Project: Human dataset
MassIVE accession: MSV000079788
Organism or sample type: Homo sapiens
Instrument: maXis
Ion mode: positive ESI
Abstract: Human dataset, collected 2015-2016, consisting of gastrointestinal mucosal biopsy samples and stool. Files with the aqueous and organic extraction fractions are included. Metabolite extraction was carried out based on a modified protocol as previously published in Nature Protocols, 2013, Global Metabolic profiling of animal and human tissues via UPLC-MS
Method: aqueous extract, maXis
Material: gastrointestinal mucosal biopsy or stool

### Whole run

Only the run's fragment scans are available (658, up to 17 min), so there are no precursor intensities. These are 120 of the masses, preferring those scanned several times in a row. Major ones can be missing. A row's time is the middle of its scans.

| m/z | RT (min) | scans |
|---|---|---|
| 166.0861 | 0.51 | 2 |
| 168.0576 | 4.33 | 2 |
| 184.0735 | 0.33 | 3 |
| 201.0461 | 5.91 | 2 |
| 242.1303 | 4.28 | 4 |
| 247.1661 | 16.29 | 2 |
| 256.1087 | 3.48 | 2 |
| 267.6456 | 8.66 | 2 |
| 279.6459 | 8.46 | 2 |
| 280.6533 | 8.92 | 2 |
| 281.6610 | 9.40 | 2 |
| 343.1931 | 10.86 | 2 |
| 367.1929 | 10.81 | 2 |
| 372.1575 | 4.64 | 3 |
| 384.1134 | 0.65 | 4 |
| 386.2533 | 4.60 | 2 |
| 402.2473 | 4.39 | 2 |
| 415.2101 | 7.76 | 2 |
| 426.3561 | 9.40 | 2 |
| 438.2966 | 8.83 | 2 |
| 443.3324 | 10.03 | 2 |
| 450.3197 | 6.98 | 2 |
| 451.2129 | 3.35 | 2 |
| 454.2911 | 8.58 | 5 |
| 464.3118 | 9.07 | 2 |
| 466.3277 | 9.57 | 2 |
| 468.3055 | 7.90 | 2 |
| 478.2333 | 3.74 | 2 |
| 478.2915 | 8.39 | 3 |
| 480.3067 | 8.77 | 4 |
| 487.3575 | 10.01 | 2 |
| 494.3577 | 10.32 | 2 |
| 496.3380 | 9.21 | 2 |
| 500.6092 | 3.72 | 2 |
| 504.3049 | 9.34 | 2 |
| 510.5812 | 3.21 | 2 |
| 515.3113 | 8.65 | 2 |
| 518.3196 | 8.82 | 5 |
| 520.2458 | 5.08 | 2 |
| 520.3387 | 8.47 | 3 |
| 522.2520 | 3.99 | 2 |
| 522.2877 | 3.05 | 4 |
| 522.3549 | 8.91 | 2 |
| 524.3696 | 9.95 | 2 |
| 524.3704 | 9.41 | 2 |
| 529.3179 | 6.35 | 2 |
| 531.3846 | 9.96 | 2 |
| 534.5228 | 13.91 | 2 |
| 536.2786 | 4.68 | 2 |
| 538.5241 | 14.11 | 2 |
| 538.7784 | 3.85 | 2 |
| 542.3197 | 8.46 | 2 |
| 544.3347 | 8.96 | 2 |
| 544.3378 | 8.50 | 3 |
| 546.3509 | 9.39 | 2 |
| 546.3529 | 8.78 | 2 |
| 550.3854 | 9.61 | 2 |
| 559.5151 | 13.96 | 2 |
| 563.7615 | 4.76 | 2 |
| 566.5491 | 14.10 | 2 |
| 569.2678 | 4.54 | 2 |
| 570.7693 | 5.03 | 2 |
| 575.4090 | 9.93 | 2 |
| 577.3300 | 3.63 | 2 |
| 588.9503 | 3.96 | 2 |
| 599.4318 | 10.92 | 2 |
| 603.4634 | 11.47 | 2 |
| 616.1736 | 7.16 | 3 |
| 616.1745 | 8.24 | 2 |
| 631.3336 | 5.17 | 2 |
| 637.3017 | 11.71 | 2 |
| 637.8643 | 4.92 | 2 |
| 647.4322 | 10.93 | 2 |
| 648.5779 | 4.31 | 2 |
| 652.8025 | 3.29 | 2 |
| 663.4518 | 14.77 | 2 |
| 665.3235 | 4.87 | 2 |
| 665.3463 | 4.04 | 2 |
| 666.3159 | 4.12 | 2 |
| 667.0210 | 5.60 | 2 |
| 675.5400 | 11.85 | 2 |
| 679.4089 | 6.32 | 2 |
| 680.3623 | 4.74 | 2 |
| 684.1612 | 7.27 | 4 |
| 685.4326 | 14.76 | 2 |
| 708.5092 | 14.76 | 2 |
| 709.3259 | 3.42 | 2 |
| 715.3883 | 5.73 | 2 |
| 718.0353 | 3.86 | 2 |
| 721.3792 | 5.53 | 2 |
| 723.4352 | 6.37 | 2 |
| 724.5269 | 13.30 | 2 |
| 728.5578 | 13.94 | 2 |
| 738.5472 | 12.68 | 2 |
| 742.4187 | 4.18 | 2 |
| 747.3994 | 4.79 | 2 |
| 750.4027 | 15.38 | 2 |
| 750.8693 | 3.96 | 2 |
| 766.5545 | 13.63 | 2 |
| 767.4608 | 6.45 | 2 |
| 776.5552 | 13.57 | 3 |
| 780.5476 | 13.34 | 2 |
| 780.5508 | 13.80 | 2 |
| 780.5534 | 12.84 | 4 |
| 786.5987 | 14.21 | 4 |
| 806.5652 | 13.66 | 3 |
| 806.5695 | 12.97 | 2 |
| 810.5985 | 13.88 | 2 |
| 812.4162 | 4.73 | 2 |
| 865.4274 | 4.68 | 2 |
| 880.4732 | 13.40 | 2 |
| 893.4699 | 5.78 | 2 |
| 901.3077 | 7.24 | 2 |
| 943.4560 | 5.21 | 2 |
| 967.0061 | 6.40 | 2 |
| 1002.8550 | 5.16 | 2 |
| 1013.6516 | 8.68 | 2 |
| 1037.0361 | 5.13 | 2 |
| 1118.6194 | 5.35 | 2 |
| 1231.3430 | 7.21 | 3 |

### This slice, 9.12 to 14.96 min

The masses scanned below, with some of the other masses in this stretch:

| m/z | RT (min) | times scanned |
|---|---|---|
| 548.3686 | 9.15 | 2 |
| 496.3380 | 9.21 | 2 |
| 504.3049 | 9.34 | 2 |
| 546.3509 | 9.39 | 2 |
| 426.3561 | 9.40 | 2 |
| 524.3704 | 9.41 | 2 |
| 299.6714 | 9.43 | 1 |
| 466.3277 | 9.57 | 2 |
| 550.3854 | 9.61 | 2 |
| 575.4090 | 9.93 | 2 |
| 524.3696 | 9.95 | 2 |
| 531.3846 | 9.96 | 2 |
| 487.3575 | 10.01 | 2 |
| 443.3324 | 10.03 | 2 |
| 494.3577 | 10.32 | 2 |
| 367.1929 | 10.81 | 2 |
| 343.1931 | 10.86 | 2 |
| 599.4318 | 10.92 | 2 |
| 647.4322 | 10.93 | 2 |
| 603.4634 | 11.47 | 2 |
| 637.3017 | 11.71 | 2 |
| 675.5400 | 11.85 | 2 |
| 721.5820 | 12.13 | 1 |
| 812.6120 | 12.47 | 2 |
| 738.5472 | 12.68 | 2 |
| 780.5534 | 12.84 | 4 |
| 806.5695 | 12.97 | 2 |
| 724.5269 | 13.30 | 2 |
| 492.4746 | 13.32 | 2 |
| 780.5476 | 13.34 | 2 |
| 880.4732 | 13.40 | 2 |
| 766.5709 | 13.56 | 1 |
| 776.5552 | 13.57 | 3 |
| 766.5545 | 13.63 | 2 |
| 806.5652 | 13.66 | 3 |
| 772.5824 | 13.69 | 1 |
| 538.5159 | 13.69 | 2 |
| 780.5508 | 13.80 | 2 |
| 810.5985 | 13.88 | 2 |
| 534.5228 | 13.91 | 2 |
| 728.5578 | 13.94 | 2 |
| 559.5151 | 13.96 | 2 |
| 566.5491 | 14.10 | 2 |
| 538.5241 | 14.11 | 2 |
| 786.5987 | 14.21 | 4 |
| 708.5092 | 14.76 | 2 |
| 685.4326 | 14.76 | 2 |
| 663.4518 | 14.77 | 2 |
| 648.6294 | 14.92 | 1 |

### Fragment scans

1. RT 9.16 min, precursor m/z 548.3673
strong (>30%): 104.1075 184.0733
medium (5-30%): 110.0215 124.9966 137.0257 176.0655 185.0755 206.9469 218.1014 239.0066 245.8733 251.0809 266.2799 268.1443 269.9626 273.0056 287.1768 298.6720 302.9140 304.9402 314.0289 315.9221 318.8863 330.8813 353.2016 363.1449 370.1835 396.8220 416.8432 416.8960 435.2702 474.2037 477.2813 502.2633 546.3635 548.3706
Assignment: LPC 20:2, C28H54NO7P, [M+H]+; lysophosphatidylcholine by its class-specific fragments. The chain is known only by its carbons and double bonds.
Peak assignments: 104.1075 C5H14NO+; 184.0733 C5H15NO4P+; 287.1768 C15H28O3P+; 435.2702 C25H40O4P+

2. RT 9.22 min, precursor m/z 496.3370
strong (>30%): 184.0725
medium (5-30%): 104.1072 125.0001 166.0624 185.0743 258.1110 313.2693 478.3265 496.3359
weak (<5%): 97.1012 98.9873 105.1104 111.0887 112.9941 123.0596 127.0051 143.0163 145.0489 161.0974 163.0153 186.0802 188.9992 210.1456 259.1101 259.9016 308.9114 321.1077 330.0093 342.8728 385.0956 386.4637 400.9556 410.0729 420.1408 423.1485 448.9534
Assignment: [M+H]+ of LPC 16:0, C24H50NO7P (rule-based lipid annotation).
Peak assignments: 104.1072 C5H14NO+; 125.0001 C2H6O4P+; 166.0624 C5H13NO3P+; 258.1110 C8H21NO6P+

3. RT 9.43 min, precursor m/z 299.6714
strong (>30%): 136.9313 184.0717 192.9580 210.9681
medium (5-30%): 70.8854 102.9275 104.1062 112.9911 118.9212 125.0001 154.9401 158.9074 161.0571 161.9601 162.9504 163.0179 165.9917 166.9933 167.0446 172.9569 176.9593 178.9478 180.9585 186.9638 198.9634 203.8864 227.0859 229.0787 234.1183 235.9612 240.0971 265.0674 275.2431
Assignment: Reads as inorganic or metal-containing ion. Confidence 0.80.

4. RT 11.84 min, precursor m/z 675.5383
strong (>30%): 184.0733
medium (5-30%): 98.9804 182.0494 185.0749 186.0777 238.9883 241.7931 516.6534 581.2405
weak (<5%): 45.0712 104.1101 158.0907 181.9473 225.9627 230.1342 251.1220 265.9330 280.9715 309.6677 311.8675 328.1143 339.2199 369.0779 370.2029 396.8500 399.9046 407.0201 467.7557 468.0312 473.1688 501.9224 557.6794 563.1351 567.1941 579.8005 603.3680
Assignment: sphingomyelin; SM 32:1;O2; C37H75N2O6P; [M+H]+.
Peak assignments: 45.0712 C3H9+; 184.0733 C5H15NO4P+

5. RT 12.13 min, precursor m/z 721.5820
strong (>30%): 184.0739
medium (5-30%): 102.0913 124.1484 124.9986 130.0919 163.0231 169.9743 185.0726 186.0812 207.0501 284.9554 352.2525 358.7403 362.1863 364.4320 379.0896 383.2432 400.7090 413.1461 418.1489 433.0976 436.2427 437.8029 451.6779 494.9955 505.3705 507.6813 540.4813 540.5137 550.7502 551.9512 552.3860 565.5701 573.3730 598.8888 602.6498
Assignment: Probably PC O-31:1, C39H78NO7P, as [M+NH4]+. Confidence 0.76.
Peak assignments: 102.0913 C5H12NO+; 124.9986 C4HN2O3+; 184.0739 C5H15NO4P+; 505.3705 C27H54O6P+; 540.4813 C36H62NO2+; 565.5701 C36H73N2O2+

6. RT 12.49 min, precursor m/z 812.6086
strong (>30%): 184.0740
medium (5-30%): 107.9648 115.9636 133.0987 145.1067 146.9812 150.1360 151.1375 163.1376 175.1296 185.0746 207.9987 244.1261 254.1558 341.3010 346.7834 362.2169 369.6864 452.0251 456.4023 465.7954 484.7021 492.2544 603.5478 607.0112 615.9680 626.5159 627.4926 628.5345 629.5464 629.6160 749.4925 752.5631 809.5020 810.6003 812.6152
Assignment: Probably PC 38:3, C46H86NO8P, as [M+H]+. This scan alone may not settle the call. Confidence 0.81.
Peak assignments: 184.0740 C5H15NO4P+; 254.1558 C17H20NO+; 603.5478 C36H76O4P+; 626.5159 C33H73NO7P+; 628.5345 C40H70NO4+; 752.5631 C43H79NO7P+ (loss of C3H8O); 812.6152 C46H87NO8P+ precursor

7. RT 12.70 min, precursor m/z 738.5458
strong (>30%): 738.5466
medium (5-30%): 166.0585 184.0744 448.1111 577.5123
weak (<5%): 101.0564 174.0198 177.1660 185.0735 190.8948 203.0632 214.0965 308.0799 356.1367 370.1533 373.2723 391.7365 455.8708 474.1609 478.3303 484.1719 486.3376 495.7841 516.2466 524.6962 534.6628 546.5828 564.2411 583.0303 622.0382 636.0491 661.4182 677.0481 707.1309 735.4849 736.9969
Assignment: [M+H]+ of PC O-34:5, C42H76NO7P (rule-based lipid annotation). Only the total of carbons and double bonds is known.
Peak assignments: 177.1660 C13H21+; 184.0744 C5H15NO4P+; 370.1533 C18H27O6P+•; 478.3303 C24H49NO6P+; 486.3376 C26H49NO5P+; 738.5466 C42H77NO7P+ precursor

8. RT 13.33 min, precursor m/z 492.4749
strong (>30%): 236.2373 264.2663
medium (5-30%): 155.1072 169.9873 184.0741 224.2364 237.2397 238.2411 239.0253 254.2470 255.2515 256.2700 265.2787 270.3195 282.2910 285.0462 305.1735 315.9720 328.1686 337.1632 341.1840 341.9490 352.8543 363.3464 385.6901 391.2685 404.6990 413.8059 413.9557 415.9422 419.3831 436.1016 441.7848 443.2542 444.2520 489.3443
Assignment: Probably Cer 32:1;O2, C32H63NO3, as [M+H-H2O]+.

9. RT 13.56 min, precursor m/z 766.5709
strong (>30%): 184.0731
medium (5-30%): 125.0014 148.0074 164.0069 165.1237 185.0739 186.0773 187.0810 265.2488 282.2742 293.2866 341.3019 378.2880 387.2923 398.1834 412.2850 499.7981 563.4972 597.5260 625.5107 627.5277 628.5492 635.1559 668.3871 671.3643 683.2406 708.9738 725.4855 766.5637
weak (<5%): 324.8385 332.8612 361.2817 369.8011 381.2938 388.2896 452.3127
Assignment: ether phosphatidylcholine; PC O-36:5; C44H80NO7P; [M+H]+.
Peak assignments: 125.0014 C2H6O4P+; 184.0731 C5H15NO4P+; 293.2866 C20H37O+; 387.2923 C25H39O3+; 452.3127 C22H47NO6P+; 597.5260 C40H69O3+; 628.5492 C37H75NO4P+

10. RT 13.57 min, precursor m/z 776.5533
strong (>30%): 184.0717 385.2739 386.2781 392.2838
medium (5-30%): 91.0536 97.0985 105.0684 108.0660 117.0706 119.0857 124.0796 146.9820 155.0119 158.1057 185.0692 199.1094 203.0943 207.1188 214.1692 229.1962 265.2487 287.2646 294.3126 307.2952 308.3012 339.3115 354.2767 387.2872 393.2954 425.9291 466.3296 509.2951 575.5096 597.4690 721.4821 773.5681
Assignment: Ion C45H79NO7P+, likely [M+H]+ of C45H78NO7P; structure open. Confidence 0.79.
Peak assignments: 91.0536 C7H7+; 108.0660 C3H10NO3+; 117.0706 C9H9+; 119.0857 C9H11+; 155.0119 C3H8O5P+; 185.0692 C8H11NO4+•; 199.1094 C7H20O4P+; 207.1188 C16H15+; 229.1962 C17H25+; 354.2767 C17H41NO4P+; 392.2838 C23H38NO4+; 466.3296 C23H49NO6P+

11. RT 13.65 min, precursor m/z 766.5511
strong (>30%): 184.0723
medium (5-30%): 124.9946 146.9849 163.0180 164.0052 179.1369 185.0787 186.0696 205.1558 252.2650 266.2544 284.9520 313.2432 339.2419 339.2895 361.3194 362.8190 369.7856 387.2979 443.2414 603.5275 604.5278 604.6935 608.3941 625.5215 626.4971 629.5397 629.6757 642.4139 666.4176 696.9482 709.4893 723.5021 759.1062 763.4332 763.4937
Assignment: Best ion formula, uncertain: C40H81NO10P+. This scan alone may not settle the call.

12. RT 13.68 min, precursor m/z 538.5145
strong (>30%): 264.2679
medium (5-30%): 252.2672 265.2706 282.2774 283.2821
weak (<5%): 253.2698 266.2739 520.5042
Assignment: Lipid Cer 18:1;O2/16:0 (C34H67NO3, [M+H]+), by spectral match. Double-bond positions are not determined.
Peak assignments: 264.2679 C18H34N+

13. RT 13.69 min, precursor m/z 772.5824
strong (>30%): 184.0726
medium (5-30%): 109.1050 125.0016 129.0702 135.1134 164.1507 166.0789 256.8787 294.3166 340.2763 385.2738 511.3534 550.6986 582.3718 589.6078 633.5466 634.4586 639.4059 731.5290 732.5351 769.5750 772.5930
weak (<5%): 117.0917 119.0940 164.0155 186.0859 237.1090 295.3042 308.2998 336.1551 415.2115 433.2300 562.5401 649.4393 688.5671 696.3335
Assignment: Composition C43H83NO8P+; not identified further. Confidence 0.92.
Peak assignments: 117.0917 C6H13O2+; 125.0016 C2H6O4P+; 129.0702 C10H9+; 294.3166 C20H40N+; 562.5401 C40H68N+; 633.5466 C40H73O5+; 688.5671 C39H79NO6P+ (loss of C4H4O2); 772.5930 C43H83NO8P+ precursor

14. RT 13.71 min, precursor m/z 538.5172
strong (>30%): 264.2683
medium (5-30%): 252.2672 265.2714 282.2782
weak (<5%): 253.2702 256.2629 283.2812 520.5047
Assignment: Cer 18:1;O2/16:0, C34H67NO3, [M+H]+; ceramide by its class-specific fragments. Double-bond positions are not determined.
Peak assignments: 264.2683 C18H34N+

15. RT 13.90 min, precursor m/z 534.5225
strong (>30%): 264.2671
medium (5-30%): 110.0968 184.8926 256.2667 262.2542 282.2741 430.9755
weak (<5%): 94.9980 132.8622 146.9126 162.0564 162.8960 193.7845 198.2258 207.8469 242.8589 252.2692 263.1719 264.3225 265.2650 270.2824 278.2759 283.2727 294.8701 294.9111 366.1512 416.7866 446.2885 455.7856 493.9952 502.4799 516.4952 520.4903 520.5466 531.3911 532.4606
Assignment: Fragments are those of a ceramide. Mass fits Cer 18:1;O2/17:0, C35H69NO3, as [M+H-H2O]+. Double-bond positions are not determined.
Peak assignments: 110.0968 C7H12N+; 252.2692 C17H34N+; 256.2667 C16H34NO+; 262.2542 C18H32N+

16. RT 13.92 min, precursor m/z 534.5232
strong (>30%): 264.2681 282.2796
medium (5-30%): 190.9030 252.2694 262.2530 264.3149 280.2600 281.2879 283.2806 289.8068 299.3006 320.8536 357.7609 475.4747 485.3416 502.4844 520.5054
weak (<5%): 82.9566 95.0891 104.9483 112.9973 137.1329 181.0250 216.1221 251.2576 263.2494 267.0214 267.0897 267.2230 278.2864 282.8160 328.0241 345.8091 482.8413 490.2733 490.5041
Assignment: ceramide; Cer 18:1;O2/17:0; C35H69NO3; [M+H-H2O]+.
Peak assignments: 137.1329 C10H17+; 252.2694 C17H34N+; 262.2530 C18H32N+; 264.2681 C18H34N+; 278.2864 C19H36N+; 282.2796 C18H36NO+; 490.5041 C33H64NO+ (loss of C2H4O)

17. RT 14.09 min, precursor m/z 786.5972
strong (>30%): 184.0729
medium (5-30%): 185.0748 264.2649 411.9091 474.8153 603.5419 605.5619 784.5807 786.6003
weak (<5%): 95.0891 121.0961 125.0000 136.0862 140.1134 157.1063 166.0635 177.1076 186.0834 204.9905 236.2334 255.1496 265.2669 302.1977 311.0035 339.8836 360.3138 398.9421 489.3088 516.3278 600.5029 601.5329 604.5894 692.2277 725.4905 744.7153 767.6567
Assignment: Fragments are those of a phosphatidylcholine. Mass fits PC 36:2, C44H84NO8P, as [M+H]+.
Peak assignments: 125.0000 C2H6O4P+; 166.0635 C5H13NO3P+; 184.0729 C5H15NO4P+; 605.5619 C36H78O4P+; 786.6003 C44H85NO8P+ precursor

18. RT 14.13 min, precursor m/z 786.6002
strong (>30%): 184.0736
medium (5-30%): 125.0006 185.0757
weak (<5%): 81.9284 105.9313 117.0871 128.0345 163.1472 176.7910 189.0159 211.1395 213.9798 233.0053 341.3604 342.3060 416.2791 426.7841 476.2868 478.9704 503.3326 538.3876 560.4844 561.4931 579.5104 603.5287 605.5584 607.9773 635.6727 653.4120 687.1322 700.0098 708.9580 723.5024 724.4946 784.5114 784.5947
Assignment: Fragments are those of a phosphatidylcholine. Mass fits PC 36:2, C44H84NO8P, as [M+H]+.
Peak assignments: 125.0006 C2H6O4P+; 184.0736 C5H15NO4P+; 189.0159 C3H10O7P+

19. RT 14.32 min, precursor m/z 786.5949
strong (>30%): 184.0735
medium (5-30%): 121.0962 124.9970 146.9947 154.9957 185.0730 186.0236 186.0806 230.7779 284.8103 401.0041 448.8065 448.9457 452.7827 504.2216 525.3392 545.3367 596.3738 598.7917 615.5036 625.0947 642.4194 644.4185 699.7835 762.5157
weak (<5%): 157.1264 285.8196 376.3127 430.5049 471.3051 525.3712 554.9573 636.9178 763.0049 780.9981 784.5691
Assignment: Level 3: PC 36:2 | C44H84NO8P | [M+H]+. Only the total of carbons and double bonds is known.
Peak assignments: 184.0735 C5H15NO4P+; 525.3712 C30H54O5P+

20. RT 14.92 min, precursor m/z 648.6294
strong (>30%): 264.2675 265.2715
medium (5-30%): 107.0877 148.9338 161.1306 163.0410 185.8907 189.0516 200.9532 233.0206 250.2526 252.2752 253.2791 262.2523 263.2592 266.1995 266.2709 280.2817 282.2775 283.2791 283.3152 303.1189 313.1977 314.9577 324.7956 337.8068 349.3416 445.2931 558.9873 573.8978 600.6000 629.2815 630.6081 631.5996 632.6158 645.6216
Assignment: Cer 18:1;O2/24:1, C42H81NO3, [M+H]+; ceramide by its class-specific fragments. Double-bond positions are not determined.
Peak assignments: 250.2526 C17H32N+; 262.2523 C18H32N+

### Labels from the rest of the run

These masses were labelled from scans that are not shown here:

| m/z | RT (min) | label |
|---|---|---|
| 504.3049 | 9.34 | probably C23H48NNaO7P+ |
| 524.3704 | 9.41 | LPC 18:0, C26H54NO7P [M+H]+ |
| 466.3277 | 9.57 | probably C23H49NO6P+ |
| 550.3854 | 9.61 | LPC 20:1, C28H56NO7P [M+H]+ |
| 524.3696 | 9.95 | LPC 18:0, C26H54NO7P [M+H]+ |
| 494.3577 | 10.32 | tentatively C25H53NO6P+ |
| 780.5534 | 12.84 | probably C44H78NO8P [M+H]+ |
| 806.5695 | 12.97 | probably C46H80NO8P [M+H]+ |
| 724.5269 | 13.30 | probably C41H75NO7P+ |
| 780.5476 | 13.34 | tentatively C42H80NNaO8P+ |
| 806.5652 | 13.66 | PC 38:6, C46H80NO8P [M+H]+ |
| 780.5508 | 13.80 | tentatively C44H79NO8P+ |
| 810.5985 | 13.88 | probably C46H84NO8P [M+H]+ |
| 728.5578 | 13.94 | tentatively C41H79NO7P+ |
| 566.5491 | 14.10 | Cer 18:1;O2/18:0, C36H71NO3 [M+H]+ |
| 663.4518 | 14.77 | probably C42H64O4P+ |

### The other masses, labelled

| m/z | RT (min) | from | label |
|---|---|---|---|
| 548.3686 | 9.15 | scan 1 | LPC 20:2, C28H54NO7P [M+H]+ |
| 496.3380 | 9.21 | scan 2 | LPC 16:0, C24H50NO7P [M+H]+ |
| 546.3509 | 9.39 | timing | probably [M+Na]+ of the molecule that gives 524.3704 (LPC 18:0) |
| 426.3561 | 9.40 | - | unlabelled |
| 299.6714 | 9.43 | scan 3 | probably an inorganic or metal-containing ion |
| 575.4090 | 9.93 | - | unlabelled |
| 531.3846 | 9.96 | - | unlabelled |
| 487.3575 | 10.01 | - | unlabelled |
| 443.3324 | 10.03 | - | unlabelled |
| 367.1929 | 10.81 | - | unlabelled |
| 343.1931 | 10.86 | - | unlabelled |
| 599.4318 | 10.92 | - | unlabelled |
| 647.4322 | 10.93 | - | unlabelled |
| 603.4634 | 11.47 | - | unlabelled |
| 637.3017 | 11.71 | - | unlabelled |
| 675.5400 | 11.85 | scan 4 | SM 32:1;O2, C37H75N2O6P [M+H]+ |
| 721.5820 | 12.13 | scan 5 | likely PC O-31:1, C39H78NO7P [M+NH4]+ |
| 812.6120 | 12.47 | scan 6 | likely PC 38:3, C46H86NO8P [M+H]+ |
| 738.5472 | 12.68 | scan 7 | PC O-34:5, C42H76NO7P [M+H]+ |
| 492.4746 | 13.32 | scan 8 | likely Cer 32:1;O2, C32H63NO3 [M+H-H2O]+ |
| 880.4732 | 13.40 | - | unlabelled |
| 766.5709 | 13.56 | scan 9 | PC O-36:5, C44H80NO7P [M+H]+ |
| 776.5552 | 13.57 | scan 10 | probably C45H78NO7P [M+H]+ |
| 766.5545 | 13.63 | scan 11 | tentatively C40H81NO10P+ |
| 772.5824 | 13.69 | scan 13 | C43H83NO8P+ |
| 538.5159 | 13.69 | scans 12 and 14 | putatively Cer 18:1;O2/16:0, C34H67NO3 [M+H]+ |
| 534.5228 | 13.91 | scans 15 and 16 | Cer 18:1;O2/17:0, C35H69NO3 [M+H-H2O]+ |
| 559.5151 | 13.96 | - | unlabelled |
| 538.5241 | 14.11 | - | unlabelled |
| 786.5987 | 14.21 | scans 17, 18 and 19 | PC 36:2, C44H84NO8P [M+H]+ |
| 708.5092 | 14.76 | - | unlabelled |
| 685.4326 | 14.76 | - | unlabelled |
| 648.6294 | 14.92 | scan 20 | Cer 18:1;O2/24:1, C42H81NO3 [M+H]+ |

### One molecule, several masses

- At 9.41 min, 2 masses probably come from one molecule, LPC 18:0 (C26H54NO7P): 524.3704 [M+H]+ and 546.3509 [M+Na]+.